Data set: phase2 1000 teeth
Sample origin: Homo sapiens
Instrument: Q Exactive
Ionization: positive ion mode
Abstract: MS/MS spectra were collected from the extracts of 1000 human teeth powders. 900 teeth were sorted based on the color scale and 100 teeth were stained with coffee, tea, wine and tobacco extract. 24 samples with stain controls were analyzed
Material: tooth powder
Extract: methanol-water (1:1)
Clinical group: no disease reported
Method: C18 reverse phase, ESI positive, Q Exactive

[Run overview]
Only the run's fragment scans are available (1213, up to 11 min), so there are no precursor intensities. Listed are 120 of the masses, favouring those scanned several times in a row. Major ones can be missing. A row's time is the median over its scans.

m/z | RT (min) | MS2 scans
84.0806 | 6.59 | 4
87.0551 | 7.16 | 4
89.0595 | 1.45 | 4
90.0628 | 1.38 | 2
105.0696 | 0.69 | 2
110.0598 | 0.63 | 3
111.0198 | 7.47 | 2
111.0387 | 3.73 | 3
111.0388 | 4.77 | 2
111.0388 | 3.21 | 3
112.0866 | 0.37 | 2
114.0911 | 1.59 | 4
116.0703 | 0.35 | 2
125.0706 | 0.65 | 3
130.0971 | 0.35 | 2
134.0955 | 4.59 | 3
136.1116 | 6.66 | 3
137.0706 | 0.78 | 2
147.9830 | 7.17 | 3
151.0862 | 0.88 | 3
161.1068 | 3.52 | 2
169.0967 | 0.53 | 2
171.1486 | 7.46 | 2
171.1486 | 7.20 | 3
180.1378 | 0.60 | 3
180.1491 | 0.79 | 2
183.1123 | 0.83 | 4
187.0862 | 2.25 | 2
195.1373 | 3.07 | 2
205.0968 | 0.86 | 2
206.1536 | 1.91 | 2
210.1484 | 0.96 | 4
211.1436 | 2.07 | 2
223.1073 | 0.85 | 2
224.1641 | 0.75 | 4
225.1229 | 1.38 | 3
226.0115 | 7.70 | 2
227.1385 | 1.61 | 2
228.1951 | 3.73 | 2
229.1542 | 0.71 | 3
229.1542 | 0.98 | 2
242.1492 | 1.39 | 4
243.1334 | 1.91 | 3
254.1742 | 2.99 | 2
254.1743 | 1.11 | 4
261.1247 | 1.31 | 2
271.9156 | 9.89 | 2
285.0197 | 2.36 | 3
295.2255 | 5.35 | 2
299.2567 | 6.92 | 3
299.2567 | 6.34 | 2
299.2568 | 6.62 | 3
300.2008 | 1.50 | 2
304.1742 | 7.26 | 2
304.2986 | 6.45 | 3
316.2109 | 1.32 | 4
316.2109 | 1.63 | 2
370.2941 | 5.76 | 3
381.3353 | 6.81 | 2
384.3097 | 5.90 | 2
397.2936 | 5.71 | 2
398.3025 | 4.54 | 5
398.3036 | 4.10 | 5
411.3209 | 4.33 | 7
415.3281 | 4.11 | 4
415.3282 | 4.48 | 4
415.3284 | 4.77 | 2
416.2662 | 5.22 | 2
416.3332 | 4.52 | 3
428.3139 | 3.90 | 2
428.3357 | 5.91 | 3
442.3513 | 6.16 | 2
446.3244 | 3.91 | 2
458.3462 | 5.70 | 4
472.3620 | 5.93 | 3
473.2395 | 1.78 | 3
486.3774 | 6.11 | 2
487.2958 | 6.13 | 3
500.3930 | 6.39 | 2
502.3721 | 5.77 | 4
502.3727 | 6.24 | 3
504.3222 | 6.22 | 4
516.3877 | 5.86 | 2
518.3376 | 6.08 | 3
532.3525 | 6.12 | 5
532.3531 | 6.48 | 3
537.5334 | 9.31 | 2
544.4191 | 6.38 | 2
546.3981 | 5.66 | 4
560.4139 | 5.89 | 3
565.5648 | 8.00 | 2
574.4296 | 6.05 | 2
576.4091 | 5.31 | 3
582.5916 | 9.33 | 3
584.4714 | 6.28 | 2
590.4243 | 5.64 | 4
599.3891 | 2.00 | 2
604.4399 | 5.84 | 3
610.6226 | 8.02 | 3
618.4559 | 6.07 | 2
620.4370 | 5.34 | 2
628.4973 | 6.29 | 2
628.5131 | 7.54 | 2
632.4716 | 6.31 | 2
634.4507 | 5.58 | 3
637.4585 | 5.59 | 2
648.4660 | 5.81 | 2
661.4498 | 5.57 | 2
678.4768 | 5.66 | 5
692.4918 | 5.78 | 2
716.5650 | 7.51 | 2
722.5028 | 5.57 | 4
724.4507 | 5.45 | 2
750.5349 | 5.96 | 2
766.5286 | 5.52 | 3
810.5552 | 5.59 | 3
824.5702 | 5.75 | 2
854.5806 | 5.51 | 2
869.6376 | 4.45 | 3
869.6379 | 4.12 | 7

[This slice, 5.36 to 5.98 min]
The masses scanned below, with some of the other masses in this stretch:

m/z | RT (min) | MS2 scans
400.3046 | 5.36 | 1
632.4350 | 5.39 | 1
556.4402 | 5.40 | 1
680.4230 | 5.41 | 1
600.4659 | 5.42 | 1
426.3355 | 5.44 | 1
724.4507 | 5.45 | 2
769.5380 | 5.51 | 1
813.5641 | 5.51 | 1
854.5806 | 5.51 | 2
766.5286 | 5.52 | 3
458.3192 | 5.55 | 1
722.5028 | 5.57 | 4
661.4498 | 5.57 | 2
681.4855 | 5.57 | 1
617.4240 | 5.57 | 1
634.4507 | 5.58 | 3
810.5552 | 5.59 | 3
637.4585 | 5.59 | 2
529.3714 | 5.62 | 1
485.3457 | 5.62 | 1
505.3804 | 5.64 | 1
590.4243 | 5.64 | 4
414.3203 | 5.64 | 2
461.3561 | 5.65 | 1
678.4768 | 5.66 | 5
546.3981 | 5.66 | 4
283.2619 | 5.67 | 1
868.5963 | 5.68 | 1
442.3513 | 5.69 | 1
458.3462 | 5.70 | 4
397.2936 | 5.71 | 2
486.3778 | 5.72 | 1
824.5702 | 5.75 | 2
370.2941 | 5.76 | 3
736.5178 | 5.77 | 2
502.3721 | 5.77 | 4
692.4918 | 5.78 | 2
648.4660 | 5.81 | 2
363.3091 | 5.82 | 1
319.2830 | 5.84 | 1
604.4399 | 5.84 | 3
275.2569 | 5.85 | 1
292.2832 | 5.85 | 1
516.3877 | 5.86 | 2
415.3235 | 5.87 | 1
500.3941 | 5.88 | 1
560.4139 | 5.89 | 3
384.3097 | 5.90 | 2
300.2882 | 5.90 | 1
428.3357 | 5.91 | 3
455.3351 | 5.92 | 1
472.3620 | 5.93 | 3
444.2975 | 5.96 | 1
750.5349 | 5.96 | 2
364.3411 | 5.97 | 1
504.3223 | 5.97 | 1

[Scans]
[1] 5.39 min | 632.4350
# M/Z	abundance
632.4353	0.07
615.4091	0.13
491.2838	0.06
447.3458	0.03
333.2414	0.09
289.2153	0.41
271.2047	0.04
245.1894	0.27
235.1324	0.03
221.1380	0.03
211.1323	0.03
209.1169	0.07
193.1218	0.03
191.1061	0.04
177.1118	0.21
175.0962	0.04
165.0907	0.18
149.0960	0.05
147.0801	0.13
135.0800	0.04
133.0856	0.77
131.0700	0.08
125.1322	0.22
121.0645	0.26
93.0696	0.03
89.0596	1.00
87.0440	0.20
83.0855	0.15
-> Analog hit: Nonoxynol-9 | CCCCCCCCCc1ccc(OCCOCCOCCOCCOCCOCCOCCOCCOCCO)cc1 | [M+NH4]+ | delta -2.0157 | -H2. Likely C33H58O10, observed as [M+NH4]+. Reads as two fewer hydrogens (one more ring or double bond). The formula is firmer than the structure.
Peaks: 83.0855 C6H11+ | 87.0440 C4H7O2+ | 89.0596 C4H9O2+ | 93.0696 C7H9+ | 121.0645 C8H9O+ | 131.0700 C6H11O3+ | 133.0856 C6H13O3+ | 135.0800 C9H11O+ | 147.0801 C10H11O+ | 149.0960 C10H13O+ | 165.0907 C10H13O2+ | 175.0962 C8H15O4+ | 177.1118 C8H17O4+ | 191.1061 C12H15O2+ | 193.1218 C12H17O2+ | 209.1169 C12H17O3+ | 211.1323 C12H19O3+ | 221.1380 C10H21O5+ | 245.1894 C17H25O+ | 271.2047 C19H27O+ | 289.2153 C19H29O2+ | 333.2414 C21H33O3+ | 491.2838 C24H43O10+ | 615.4091 C33H59O10+ loss of NH3 | 632.4353 precursor

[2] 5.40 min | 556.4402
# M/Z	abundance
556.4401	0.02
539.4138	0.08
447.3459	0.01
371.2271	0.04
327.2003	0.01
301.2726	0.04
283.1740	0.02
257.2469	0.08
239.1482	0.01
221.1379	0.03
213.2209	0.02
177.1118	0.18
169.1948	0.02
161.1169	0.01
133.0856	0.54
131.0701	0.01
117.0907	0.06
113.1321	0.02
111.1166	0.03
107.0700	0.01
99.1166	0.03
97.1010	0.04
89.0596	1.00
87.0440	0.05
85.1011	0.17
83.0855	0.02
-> Composition C28H62NO9+; not identified further. Estimated probability 1.00. Likely class: Organooxygen compounds.
Peaks: 85.1011 C6H13+ | 87.0440 C4H7O2+ | 89.0596 C4H9O2+ | 97.1010 C7H13+ | 117.0907 C6H13O2+ | 133.0856 C6H13O3+ | 177.1118 C8H17O4+ | 257.2469 C16H33O2+ | 301.2726 C18H37O3+ | 371.2271 C16H35O9+ | 539.4138 C28H59O9+ loss of NH3 | 556.4401 precursor

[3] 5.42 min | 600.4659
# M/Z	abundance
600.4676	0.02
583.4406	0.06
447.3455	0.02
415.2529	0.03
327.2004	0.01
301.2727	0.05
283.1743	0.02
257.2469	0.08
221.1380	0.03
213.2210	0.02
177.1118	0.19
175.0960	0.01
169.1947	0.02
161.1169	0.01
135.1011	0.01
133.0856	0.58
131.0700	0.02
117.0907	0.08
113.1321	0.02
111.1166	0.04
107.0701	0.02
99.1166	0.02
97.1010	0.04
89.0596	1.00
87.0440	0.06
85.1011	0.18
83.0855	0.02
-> Composition C30H66NO10+; not identified further. Estimated probability 1.00.
Peaks: 85.1011 C6H13+ | 87.0440 C4H7O2+ | 89.0596 C4H9O2+ | 97.1010 C7H13+ | 117.0907 C6H13O2+ | 133.0856 C6H13O3+ | 177.1118 C8H17O4+ | 257.2469 C16H33O2+ | 301.2727 C18H37O3+ | 583.4406 C30H63O10+ loss of NH3 | 600.4676 precursor

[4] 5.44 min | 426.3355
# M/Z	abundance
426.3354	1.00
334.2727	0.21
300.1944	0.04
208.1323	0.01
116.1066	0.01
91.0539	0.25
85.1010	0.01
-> Composition C28H44NO2+; not identified further. Estimated probability 1.00. Likely class: Benzene and substituted derivatives.
Peaks: 85.1010 C6H13+ | 91.0539 C7H7+ | 116.1066 C6H14NO+ | 300.1944 C19H26NO2+ | 334.2727 C21H36NO2+ loss of C7H8 | 426.3354 precursor

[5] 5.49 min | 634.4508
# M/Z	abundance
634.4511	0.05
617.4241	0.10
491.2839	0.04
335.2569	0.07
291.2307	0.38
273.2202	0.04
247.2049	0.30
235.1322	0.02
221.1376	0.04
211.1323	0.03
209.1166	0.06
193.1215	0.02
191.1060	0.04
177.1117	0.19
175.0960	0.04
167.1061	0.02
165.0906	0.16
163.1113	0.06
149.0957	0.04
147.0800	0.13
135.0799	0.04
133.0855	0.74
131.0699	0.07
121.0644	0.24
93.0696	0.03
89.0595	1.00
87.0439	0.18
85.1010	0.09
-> [M+NH4]+, C33H60O10, CCCCCCCCCc1ccc(OCCOCCOCCOCCOCCOCCOCCOCCOCCO)cc1, Nonoxynol-9 [level 2] A positional isomer or stereoisomer could give the same spectrum.
Peaks: 85.1010 C6H13+ | 87.0439 C4H7O2+ | 89.0595 C4H9O2+ | 93.0696 C7H9+ | 121.0644 C8H9O+ | 131.0699 C6H11O3+ | 133.0855 C6H13O3+ | 135.0799 C9H11O+ | 147.0800 C10H11O+ | 149.0957 C10H13O+ | 163.1113 C11H15O+ | 165.0906 C10H13O2+ | 175.0960 C8H15O4+ | 177.1117 C8H17O4+ | 191.1060 C12H15O2+ | 193.1215 C12H17O2+ | 209.1166 C12H17O3+ | 211.1323 C12H19O3+ | 221.1376 C10H21O5+ | 247.2049 C17H27O+ | 273.2202 C19H29O+ | 291.2307 C19H31O2+ | 335.2569 C21H35O3+ | 491.2839 C24H43O10+ | 617.4241 C33H61O10+ loss of NH3 | 634.4511 precursor

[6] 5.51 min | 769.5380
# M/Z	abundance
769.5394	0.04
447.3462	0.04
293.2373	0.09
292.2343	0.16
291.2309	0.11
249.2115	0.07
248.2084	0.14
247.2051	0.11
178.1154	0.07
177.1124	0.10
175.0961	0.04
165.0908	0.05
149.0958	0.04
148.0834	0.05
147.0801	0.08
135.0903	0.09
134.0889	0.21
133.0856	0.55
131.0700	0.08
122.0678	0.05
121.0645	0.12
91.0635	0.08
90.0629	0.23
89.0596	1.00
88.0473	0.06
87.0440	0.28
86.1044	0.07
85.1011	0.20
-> Small ions: 133.0856 C6H13O3+, 131.0700 C6H11O3+, 121.0645 C8H9O+, 89.0596 C4H9O2+, 87.0440 C4H7O2+, 85.1011 C6H13+. No confident formula. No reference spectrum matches.

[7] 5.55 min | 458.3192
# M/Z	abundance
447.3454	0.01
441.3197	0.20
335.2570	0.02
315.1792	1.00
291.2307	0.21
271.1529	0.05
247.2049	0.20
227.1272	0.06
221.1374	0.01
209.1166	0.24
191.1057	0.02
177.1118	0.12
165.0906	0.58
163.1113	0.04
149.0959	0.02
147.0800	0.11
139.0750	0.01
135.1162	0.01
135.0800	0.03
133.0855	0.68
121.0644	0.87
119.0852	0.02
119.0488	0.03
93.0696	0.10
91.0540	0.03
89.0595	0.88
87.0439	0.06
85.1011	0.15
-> Small ions: 133.0855 C6H13O3+, 121.0644 C8H9O+, 93.0696 C7H9+, 89.0595 C4H9O2+, 87.0439 C4H7O2+, 85.1011 C6H13+. No confident formula. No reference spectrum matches.

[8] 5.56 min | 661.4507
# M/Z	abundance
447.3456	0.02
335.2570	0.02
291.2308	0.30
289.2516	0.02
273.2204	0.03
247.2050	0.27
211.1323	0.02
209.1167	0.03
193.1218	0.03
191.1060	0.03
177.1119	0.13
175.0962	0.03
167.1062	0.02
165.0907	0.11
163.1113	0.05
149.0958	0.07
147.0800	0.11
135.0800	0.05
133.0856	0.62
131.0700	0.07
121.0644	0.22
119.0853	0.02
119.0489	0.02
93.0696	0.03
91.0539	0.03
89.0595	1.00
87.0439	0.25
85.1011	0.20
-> Tentatively CCCCCCCCCc1ccc(OCCOCCOCCOCCOCCOCCOCCOCCOCCOCCO)cc1 or a related isomer (C35H64O11, [M+H]+). Estimated probability 0.52.
Peaks: 85.1011 C6H13+ | 87.0439 C4H7O2+ | 89.0595 C4H9O2+ | 121.0644 C8H9O+ | 131.0700 C6H11O3+ | 133.0856 C6H13O3+ | 135.0800 C9H11O+ | 147.0800 C10H11O+ | 149.0958 C10H13O+ | 163.1113 C11H15O+ | 165.0907 C10H13O2+ | 177.1119 C8H17O4+ | 247.2050 C17H27O+ | 291.2308 C19H31O2+
Possible structures for C35H64O11 [M+H]+ (probability): CCCCCCCCCc1ccc(OCCOCCOCCOCCOCCOCCOCCOCCOCCOCCO)cc1 0.28 | CC(C)C(C)CC(C)(C)c1ccc(OCCOCCOCCOCCOCCOCCOCCOCCOCCOCCO)cc1 0.07 | CCCCCCC(C)(C)c1ccc(OCCOCCOCCOCCOCCOCCOCCOCCOCCOCCO)cc1 0.03 | CCC(C)CCC(CC)c1ccc(OCCOCCOCCOCCOCCOCCOCCOCCOCCOCCO)cc1 0.03 | CC(C)CCCCCCc1ccc(OCCOCCOCCOCCOCCOCCOCCOCCOCCOCCO)cc1 0.03 | not listed 0.56

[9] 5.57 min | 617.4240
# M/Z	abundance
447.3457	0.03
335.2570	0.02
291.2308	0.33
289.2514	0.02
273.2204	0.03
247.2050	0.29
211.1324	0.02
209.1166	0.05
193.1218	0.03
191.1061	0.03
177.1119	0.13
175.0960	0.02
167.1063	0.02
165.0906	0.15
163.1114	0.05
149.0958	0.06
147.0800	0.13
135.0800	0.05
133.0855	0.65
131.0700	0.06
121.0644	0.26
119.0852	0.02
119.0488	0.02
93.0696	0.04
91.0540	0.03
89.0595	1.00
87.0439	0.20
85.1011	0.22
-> Appears at about the same time as scan 5, and the two masses fit one molecule, C33H60O10, as [M+NH4]+ there and [M+H]+ here. Likely Nonoxynol-9, CCCCCCCCCc1ccc(OCCOCCOCCOCCOCCOCCOCCOCCOCCO)cc1 (C33H60O10, [M+H]+). Estimated probability 0.73.
Peaks: 85.1011 C6H13+ | 87.0439 C4H7O2+ | 89.0595 C4H9O2+ | 93.0696 C7H9+ | 121.0644 C8H9O+ | 131.0700 C6H11O3+ | 133.0855 C6H13O3+ | 135.0800 C9H11O+ | 147.0800 C10H11O+ | 149.0958 C10H13O+ | 163.1114 C11H15O+ | 165.0906 C10H13O2+ | 177.1119 C8H17O4+ | 209.1166 C12H17O3+ | 247.2050 C17H27O+ | 291.2308 C19H31O2+
Possible structures for C33H60O10 [M+H]+ (probability): Nonoxynol-9, CCCCCCCCCc1ccc(OCCOCCOCCOCCOCCOCCOCCOCCOCCO)cc1 0.73 | CCC(C)CC(C)(CC)c1ccc(OCCOCCOCCOCCOCCOCCOCCOCCOCCO)cc1 0.04 | not listed 0.23

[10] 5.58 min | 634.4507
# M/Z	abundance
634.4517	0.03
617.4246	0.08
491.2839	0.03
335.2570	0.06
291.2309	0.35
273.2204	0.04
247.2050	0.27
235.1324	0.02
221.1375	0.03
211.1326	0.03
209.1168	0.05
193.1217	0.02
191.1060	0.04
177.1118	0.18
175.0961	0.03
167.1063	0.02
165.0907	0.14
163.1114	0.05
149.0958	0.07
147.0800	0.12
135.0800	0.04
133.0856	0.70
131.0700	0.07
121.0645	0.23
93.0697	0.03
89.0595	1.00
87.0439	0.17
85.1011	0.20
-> [M+NH4]+, C33H60O10, CCCCCCCCCc1ccc(OCCOCCOCCOCCOCCOCCOCCOCCOCCO)cc1, Nonoxynol-9 [level 2].
Peaks: 85.1011 C6H13+ | 87.0439 C4H7O2+ | 89.0595 C4H9O2+ | 93.0697 C7H9+ | 121.0645 C8H9O+ | 131.0700 C6H11O3+ | 133.0856 C6H13O3+ | 135.0800 C9H11O+ | 147.0800 C10H11O+ | 149.0958 C10H13O+ | 163.1114 C11H15O+ | 165.0907 C10H13O2+ | 175.0961 C8H15O4+ | 177.1118 C8H17O4+ | 191.1060 C12H15O2+ | 193.1217 C12H17O2+ | 209.1168 C12H17O3+ | 211.1326 C12H19O3+ | 221.1375 C10H21O5+ | 247.2050 C17H27O+ | 273.2204 C19H29O+ | 291.2309 C19H31O2+ | 335.2570 C21H35O3+ | 491.2839 C24H43O10+ | 617.4246 C33H61O10+ loss of NH3 | 634.4517 precursor

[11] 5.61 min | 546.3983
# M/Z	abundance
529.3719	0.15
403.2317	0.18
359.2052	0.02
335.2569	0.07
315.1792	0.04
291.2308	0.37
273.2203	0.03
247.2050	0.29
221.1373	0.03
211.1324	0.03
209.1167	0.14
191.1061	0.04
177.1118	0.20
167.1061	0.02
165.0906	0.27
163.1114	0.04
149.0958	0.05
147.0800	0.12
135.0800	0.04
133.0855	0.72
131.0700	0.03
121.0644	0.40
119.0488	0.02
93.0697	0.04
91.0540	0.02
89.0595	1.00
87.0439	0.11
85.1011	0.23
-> Tentatively CCCCCCCCCc1ccc(OCCOCCOCCOCCOCCOCCOCCO)cc1 or a related isomer (C29H52O8, [M+NH4]+). Estimated probability 0.52.
Peaks: 85.1011 C6H13+ | 87.0439 C4H7O2+ | 93.0697 C7H9+ | 121.0644 C8H9O+ | 147.0800 C10H11O+ | 149.0958 C10H13O+ | 163.1114 C11H15O+ | 165.0906 C10H13O2+ | 209.1167 C12H17O3+ | 247.2050 C17H27O+ | 291.2308 C19H31O2+ | 315.1792 C16H27O6+ | 403.2317 C20H35O8+ | 529.3719 C29H53O8+ loss of NH3
Possible structures for C29H52O8 [M+NH4]+ (probability): CCCCCCCCCc1ccc(OCCOCCOCCOCCOCCOCCOCCO)cc1 0.22 | CCCCCCC(C)(C)c1ccc(OCCOCCOCCOCCOCCOCCOCCO)cc1 0.18 | not listed 0.60

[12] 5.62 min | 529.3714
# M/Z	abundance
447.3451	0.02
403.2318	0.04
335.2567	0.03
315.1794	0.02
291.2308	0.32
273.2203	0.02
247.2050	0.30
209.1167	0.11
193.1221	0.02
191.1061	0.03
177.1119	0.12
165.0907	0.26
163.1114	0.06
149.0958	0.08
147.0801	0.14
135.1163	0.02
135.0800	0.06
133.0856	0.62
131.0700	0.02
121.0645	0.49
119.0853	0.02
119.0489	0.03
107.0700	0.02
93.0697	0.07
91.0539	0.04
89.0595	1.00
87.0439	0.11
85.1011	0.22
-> Comes out with scan 11, and together they fit one molecule, C29H52O8, as [M+NH4]+ there and [M+H]+ here. So this ion is probably C29H53O8+.
Peaks: 85.1011 C6H13+ | 87.0439 C4H7O2+ | 91.0539 C7H7+ | 93.0697 C7H9+ | 121.0645 C8H9O+ | 135.0800 C9H11O+ | 147.0801 C10H11O+ | 149.0958 C10H13O+ | 163.1114 C11H15O+ | 165.0907 C10H13O2+ | 209.1167 C12H17O3+ | 247.2050 C17H27O+ | 291.2308 C19H31O2+
Possible structures for C29H52O8 [M+H]+ (probability): CCCCCCCCCc1ccc(OCCOCCOCCOCCOCCOCCOCCO)cc1 0.22 | CCCCCCC(C)(C)c1ccc(OCCOCCOCCOCCOCCOCCOCCO)cc1 0.15 | not listed 0.63

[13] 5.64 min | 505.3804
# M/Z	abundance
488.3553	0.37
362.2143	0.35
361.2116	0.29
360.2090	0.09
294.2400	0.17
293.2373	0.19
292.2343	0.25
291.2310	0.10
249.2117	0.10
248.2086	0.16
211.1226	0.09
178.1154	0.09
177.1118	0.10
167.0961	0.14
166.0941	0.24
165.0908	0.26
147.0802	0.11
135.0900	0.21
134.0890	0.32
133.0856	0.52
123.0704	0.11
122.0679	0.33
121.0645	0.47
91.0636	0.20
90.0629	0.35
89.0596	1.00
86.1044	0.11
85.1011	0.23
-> Neutral losses: NH3 to 488.3553. Small ions: 133.0856 C6H13O3+, 121.0645 C8H9O+, 89.0596 C4H9O2+, 85.1011 C6H13+. No confident formula. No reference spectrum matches.

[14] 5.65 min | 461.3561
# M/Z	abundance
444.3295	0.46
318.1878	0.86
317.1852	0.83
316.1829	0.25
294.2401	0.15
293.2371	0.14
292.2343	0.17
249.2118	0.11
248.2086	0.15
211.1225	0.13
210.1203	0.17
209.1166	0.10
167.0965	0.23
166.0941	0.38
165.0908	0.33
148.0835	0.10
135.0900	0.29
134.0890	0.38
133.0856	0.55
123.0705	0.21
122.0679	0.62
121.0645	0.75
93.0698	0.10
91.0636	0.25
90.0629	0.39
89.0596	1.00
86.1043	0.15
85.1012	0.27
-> Neutral losses: NH3 to 444.3295. Small ions: 133.0856 C6H13O3+, 121.0645 C8H9O+, 93.0698 C7H9+, 89.0596 C4H9O2+, 85.1012 C6H13+. No confident formula. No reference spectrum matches.

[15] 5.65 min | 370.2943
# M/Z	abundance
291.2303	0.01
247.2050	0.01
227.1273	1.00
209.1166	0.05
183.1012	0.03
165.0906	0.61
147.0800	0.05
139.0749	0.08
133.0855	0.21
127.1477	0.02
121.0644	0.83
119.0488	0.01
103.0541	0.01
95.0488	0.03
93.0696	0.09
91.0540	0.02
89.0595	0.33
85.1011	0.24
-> Likely formula C21H36O4 ([M+NH4]+, ion C21H40NO4+). Estimated probability 0.99. Likely class: Phenol ethers.
Peaks: 85.1011 C6H13+ | 93.0696 C7H9+ | 121.0644 C8H9O+ | 139.0749 C8H11O2+ | 147.0800 C10H11O+ | 165.0906 C10H13O2+ | 227.1273 C12H19O4+
Possible structures for C21H36O4 [M+NH4]+ (probability): CCCCCCC(C)(C)c1ccc(OCCOCCOCCO)cc1 0.29 | not listed 0.71

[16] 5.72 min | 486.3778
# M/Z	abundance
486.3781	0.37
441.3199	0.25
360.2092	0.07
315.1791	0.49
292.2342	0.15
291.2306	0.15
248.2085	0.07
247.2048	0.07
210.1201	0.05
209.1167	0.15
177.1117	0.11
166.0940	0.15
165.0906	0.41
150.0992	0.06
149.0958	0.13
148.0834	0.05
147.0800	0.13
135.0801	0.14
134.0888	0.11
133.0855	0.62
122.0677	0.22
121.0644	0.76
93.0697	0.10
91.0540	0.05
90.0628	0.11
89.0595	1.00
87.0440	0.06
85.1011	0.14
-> Likely formula C27H48O6 ([M+NH4]+, ion C27H52NO6+). Estimated probability 0.91.
Peaks: 85.1011 C6H13+ | 87.0440 C4H7O2+ | 91.0540 C7H7+ | 93.0697 C7H9+ | 121.0644 C8H9O+ | 135.0801 C9H11O+ | 147.0800 C10H11O+ | 149.0958 C10H13O+ | 165.0906 C10H13O2+ | 209.1167 C12H17O3+ | 247.2048 C17H27O+ | 315.1791 C16H27O6+ | 441.3199 C25H45O6+ loss of C2H7N | 486.3781 precursor

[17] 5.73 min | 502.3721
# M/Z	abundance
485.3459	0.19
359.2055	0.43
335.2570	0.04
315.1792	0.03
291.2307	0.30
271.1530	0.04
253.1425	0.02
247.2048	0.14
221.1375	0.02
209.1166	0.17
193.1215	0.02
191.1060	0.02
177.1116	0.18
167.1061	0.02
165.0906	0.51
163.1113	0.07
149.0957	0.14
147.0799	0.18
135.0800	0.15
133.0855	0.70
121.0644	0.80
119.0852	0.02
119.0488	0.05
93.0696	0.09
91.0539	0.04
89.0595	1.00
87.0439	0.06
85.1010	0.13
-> Composition C27H52NO7+; not identified further. Estimated probability 1.00.
Peaks: 85.1010 C6H13+ | 87.0439 C4H7O2+ | 91.0539 C7H7+ | 93.0696 C7H9+ | 119.0488 C8H7O+ | 121.0644 C8H9O+ | 135.0800 C9H11O+ | 147.0799 C10H11O+ | 149.0957 C10H13O+ | 163.1113 C11H15O+ | 165.0906 C10H13O2+ | 209.1166 C12H17O3+ | 247.2048 C17H27O+ | 271.1530 C14H23O5+ | 359.2055 C18H31O7+ | 485.3459 C27H49O7+ loss of NH3

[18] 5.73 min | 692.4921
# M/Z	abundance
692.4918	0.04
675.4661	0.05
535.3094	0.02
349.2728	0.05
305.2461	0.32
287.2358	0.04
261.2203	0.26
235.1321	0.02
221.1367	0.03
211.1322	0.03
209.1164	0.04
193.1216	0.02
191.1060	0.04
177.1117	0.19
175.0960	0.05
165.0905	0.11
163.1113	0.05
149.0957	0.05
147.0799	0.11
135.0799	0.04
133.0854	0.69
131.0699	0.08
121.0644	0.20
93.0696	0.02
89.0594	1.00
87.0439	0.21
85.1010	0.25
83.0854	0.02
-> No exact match. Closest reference: Nonoxynol-9, CCCCCCCCCc1ccc(OCCOCCOCCOCCOCCOCCOCCOCCOCCO)cc1 ([M+NH4]+ 634.4525), shifted by +58.0419 (+C3H6O). Likely C36H66O11, observed as [M+NH4]+. The scaffold is a hypothesis.
Peaks: 85.1010 C6H13+ | 87.0439 C4H7O2+ | 89.0594 C4H9O2+ | 93.0696 C7H9+ | 121.0644 C8H9O+ | 131.0699 C6H11O3+ | 133.0854 C6H13O3+ | 135.0799 C9H11O+ | 147.0799 C10H11O+ | 149.0957 C10H13O+ | 163.1113 C11H15O+ | 165.0905 C10H13O2+ | 175.0960 C8H15O4+ | 177.1117 C8H17O4+ | 191.1060 C12H15O2+ | 193.1216 C12H17O2+ | 209.1164 C12H17O3+ | 211.1322 C12H19O3+ | 305.2461 C20H33O2+ | 349.2728 C22H37O3+ | 675.4661 C36H67O11+ loss of NH3 | 692.4918 precursor

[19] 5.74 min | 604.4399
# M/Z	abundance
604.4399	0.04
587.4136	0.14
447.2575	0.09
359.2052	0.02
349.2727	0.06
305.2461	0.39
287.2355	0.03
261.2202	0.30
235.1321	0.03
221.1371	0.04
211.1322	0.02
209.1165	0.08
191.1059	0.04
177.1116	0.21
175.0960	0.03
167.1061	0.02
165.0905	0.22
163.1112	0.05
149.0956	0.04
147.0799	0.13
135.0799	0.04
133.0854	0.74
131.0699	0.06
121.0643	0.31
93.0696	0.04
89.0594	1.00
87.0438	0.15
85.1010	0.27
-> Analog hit: Nonoxynol-9 | CCCCCCCCCc1ccc(OCCOCCOCCOCCOCCOCCOCCOCCOCCO)cc1 | [M+NH4]+ | delta -30.0106 | -CH2O. Formula C32H58O9, [M+NH4]+. The formula is firmer than the structure.
Peaks: 85.1010 C6H13+ | 87.0438 C4H7O2+ | 93.0696 C7H9+ | 121.0643 C8H9O+ | 131.0699 C6H11O3+ | 135.0799 C9H11O+ | 147.0799 C10H11O+ | 149.0956 C10H13O+ | 163.1112 C11H15O+ | 165.0905 C10H13O2+ | 175.0960 C8H15O4+ | 191.1059 C12H15O2+ | 209.1165 C12H17O3+ | 211.1322 C12H19O3+ | 261.2202 C18H29O+ | 305.2461 C20H33O2+ | 587.4136 C32H59O9+ loss of NH3 | 604.4399 precursor

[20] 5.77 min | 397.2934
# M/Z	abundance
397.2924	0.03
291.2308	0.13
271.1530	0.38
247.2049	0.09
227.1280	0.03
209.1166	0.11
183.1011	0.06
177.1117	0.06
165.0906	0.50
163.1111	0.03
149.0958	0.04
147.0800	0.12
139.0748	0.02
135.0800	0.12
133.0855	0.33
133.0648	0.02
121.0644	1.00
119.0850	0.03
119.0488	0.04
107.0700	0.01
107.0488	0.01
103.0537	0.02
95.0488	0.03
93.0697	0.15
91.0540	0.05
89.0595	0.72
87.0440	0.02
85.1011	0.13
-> Composition C23H41O5+; not identified further. Estimated probability 1.00.
Peaks: 85.1011 C6H13+ | 91.0540 C7H7+ | 93.0697 C7H9+ | 121.0644 C8H9O+ | 135.0800 C9H11O+ | 147.0800 C10H11O+ | 149.0958 C10H13O+ | 165.0906 C10H13O2+ | 183.1011 C10H15O3+ | 209.1166 C12H17O3+ | 247.2049 C17H27O+ | 271.1530 C14H23O5+ | 291.2308 C19H31O2+ | 397.2924 precursor

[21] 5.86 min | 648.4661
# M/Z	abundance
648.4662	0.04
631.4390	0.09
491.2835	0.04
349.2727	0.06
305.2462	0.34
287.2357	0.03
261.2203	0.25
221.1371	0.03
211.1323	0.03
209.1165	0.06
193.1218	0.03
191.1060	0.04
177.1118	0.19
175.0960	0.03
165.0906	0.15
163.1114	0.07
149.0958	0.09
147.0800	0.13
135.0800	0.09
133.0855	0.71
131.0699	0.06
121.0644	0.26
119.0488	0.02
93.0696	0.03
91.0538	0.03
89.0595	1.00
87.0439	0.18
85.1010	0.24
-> Level 3: related to the [M+NH4]+ ion of Nonoxynol-9, CCCCCCCCCc1ccc(OCCOCCOCCOCCOCCOCCOCCOCCOCCO)cc1, with +CH2 (+14.0157 Da). Likely C34H62O10, observed as [M+NH4]+. Suggests one more CH2 (methylated form or homolog).
Peaks: 85.1010 C6H13+ | 87.0439 C4H7O2+ | 91.0538 C7H7+ | 93.0696 C7H9+ | 119.0488 C8H7O+ | 121.0644 C8H9O+ | 131.0699 C6H11O3+ | 135.0800 C9H11O+ | 147.0800 C10H11O+ | 149.0958 C10H13O+ | 163.1114 C11H15O+ | 165.0906 C10H13O2+ | 175.0960 C8H15O4+ | 191.1060 C12H15O2+ | 193.1218 C12H17O2+ | 209.1165 C12H17O3+ | 211.1323 C12H19O3+ | 261.2203 C18H29O+ | 287.2357 C20H31O+ | 305.2462 C20H33O2+ | 349.2727 C22H37O3+ | 491.2835 C24H43O10+ | 631.4390 C34H63O10+ loss of NH3 | 648.4662 precursor

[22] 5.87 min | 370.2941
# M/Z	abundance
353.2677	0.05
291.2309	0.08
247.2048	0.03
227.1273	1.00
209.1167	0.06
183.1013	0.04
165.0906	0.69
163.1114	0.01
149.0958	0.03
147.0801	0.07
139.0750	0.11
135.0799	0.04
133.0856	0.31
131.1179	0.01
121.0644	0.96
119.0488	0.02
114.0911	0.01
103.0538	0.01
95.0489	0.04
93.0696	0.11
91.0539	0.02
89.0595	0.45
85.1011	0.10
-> Likely formula C21H36O4 ([M+NH4]+, ion C21H40NO4+). Estimated probability 0.99. Likely class: Phenol ethers.
Peaks: 85.1011 C6H13+ | 93.0696 C7H9+ | 121.0644 C8H9O+ | 139.0750 C8H11O2+ | 147.0801 C10H11O+ | 165.0906 C10H13O2+ | 227.1273 C12H19O4+ | 291.2309 C19H31O2+ | 353.2677 C21H37O4+ loss of NH3
Possible structures for C21H36O4 [M+NH4]+ (probability): CCCCCCC(C)(C)c1ccc(OCCOCCOCCO)cc1 0.29 | not listed 0.71

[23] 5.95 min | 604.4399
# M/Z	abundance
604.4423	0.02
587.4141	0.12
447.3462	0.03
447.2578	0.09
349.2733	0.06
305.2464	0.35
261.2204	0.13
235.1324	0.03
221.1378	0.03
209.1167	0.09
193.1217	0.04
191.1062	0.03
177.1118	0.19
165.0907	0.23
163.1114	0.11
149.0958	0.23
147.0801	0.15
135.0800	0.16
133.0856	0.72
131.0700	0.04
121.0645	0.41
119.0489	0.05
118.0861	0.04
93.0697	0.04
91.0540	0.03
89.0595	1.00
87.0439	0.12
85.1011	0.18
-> Level 3: related to the [M+NH4]+ ion of Nonoxynol-9, CCCCCCCCCc1ccc(OCCOCCOCCOCCOCCOCCOCCOCCOCCO)cc1, with -CH2O (-30.0106 Da). Formula C32H58O9, [M+NH4]+. The formula is firmer than the structure.
Peaks: 85.1011 C6H13+ | 87.0439 C4H7O2+ | 91.0540 C7H7+ | 93.0697 C7H9+ | 119.0489 C8H7O+ | 121.0645 C8H9O+ | 131.0700 C6H11O3+ | 135.0800 C9H11O+ | 147.0801 C10H11O+ | 149.0958 C10H13O+ | 163.1114 C11H15O+ | 165.0907 C10H13O2+ | 191.1062 C12H15O2+ | 193.1217 C12H17O2+ | 209.1167 C12H17O3+ | 261.2204 C18H29O+ | 305.2464 C20H33O2+ | 587.4141 C32H59O9+ loss of NH3 | 604.4423 precursor

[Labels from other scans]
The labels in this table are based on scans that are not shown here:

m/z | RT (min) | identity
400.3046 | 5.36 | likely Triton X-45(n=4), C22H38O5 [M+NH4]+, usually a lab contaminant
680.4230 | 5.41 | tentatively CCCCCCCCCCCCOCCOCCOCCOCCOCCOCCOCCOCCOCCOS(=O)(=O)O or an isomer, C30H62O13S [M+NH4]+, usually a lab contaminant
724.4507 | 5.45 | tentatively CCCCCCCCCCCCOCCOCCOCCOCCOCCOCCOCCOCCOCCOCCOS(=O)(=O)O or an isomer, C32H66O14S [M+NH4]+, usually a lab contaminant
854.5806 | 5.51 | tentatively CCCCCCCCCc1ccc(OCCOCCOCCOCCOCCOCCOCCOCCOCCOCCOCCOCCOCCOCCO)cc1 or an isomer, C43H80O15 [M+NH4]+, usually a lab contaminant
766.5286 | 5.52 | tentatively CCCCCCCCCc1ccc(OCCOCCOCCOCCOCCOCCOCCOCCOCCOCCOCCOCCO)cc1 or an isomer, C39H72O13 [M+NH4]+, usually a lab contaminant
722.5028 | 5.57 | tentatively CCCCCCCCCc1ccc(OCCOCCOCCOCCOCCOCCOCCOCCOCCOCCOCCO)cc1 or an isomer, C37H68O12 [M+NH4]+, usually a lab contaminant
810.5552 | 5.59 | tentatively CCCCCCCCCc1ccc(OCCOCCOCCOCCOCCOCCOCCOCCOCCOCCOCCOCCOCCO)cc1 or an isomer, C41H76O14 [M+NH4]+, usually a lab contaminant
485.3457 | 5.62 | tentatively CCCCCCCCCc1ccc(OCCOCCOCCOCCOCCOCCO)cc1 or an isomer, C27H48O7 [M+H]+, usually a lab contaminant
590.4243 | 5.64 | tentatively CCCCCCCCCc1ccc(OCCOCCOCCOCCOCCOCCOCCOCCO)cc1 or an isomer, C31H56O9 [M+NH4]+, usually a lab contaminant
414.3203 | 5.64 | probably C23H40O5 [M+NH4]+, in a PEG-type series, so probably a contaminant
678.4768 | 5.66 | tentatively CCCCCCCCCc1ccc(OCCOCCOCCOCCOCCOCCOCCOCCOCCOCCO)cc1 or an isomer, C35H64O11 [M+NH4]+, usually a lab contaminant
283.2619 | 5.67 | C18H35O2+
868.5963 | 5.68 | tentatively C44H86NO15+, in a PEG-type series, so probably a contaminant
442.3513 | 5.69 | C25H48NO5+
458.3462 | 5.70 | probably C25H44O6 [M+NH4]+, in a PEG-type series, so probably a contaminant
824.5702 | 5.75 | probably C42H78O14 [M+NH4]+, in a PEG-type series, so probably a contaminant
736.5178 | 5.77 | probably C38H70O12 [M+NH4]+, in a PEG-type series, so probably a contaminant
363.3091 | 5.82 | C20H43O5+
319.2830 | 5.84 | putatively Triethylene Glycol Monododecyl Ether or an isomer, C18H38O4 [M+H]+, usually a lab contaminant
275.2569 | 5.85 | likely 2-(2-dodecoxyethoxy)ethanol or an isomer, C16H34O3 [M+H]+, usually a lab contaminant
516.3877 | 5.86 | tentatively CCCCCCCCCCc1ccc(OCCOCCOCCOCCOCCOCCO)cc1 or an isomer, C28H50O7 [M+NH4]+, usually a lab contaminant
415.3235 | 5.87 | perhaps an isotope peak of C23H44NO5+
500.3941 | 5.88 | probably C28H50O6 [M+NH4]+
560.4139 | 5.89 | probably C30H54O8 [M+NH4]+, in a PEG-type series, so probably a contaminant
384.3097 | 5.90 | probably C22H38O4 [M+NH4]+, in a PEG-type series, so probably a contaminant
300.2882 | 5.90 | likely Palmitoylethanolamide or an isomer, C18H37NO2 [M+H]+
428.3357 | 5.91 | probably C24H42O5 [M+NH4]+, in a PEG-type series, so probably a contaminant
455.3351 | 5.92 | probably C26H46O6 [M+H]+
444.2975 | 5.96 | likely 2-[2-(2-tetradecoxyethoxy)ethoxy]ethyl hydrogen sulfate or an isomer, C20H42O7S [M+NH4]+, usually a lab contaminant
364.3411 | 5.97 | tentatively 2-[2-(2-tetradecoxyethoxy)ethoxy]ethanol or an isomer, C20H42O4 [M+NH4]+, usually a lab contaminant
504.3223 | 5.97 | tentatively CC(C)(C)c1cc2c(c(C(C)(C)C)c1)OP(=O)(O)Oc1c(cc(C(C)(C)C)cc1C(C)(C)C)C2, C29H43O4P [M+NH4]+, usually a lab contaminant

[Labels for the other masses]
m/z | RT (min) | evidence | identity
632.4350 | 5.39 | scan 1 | probably C33H58O10 [M+NH4]+
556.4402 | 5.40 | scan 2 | C28H62NO9+, in a PEG-type series, so probably a contaminant
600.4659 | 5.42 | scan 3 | C30H66NO10+, in a PEG-type series, so probably a contaminant
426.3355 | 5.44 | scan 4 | C28H44NO2+
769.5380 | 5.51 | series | probably a PEG-type polymer or detergent, in a series with steps of C2H4O
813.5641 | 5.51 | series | probably a PEG-type polymer or detergent, in a series with steps of C2H4O
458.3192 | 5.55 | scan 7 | not assigned
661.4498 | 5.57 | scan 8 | tentatively CCCCCCCCCc1ccc(OCCOCCOCCOCCOCCOCCOCCOCCOCCOCCO)cc1 or an isomer, C35H64O11 [M+H]+, usually a lab contaminant
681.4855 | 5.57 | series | probably a PEG-type polymer or detergent, in a series with steps of C2H4O
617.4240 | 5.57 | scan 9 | likely Nonoxynol-9, C33H60O10 [M+H]+, usually a lab contaminant
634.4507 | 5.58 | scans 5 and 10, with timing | probably [M+NH4]+ of the molecule that gives 617.4240 (likely Nonoxynol-9), usually a lab contaminant
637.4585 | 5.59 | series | probably a PEG-type polymer or detergent, in a series with steps of C2H4O
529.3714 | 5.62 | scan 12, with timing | probably [M+H]+ of the molecule that gives 546.3981 (tentatively CCCCCCCCCc1ccc(OCCOCCOCCOCCOCCOCCOCCO)cc1 or an isomer), usually a lab contaminant
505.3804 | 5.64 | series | probably a PEG-type polymer or detergent, in a series with steps of C2H4O
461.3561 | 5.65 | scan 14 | not assigned
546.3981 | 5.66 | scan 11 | tentatively CCCCCCCCCc1ccc(OCCOCCOCCOCCOCCOCCOCCO)cc1 or an isomer, C29H52O8 [M+NH4]+, usually a lab contaminant
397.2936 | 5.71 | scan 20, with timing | probably [M+H]+ of the molecule that gives 414.3203 (C23H40O5), in a PEG-type series, so probably a contaminant
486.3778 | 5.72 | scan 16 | probably C27H48O6 [M+NH4]+
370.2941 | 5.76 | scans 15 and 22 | probably C21H36O4 [M+NH4]+, in a PEG-type series, so probably a contaminant
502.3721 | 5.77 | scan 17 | C27H52NO7+, in a PEG-type series, so probably a contaminant
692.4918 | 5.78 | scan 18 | probably C36H66O11 [M+NH4]+, in a PEG-type series, so probably a contaminant
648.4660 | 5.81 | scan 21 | probably C34H62O10 [M+NH4]+, in a PEG-type series, so probably a contaminant
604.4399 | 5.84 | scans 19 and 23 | probably C32H58O9 [M+NH4]+, in a PEG-type series, so probably a contaminant
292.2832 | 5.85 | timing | probably [M+NH4]+ of the molecule that gives 275.2569 (likely 2-(2-dodecoxyethoxy)ethanol or an isomer), usually a lab contaminant
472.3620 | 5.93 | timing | probably [M+NH4]+ of the molecule that gives 455.3351 (C26H46O6)
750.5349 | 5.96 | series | probably a PEG-type polymer or detergent, in a series with steps of C2H4O

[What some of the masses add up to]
- At 5.57 min, 2 masses probably come from one molecule, likely Nonoxynol-9 (C33H60O10), usually a lab contaminant: 617.4240 [M+H]+ and 634.4507 [M+NH4]+.
- At 5.64 min, 2 masses probably come from one molecule, C23H40O5, in a PEG-type series, so probably a contaminant: 414.3203 [M+NH4]+ and 397.2936 [M+H]+.
- At 5.66 min, 2 masses probably come from one molecule, tentatively CCCCCCCCCc1ccc(OCCOCCOCCOCCOCCOCCOCCO)cc1 or an isomer (C29H52O8), usually a lab contaminant: 546.3981 [M+NH4]+ and 529.3714 [M+H]+.
- At 5.85 min, 2 masses probably come from one molecule, likely 2-(2-dodecoxyethoxy)ethanol or an isomer (C16H34O3), usually a lab contaminant: 275.2569 [M+H]+ and 292.2832 [M+NH4]+.
- At 5.92 min, 2 masses probably come from one molecule, C26H46O6: 455.3351 [M+H]+ and 472.3620 [M+NH4]+.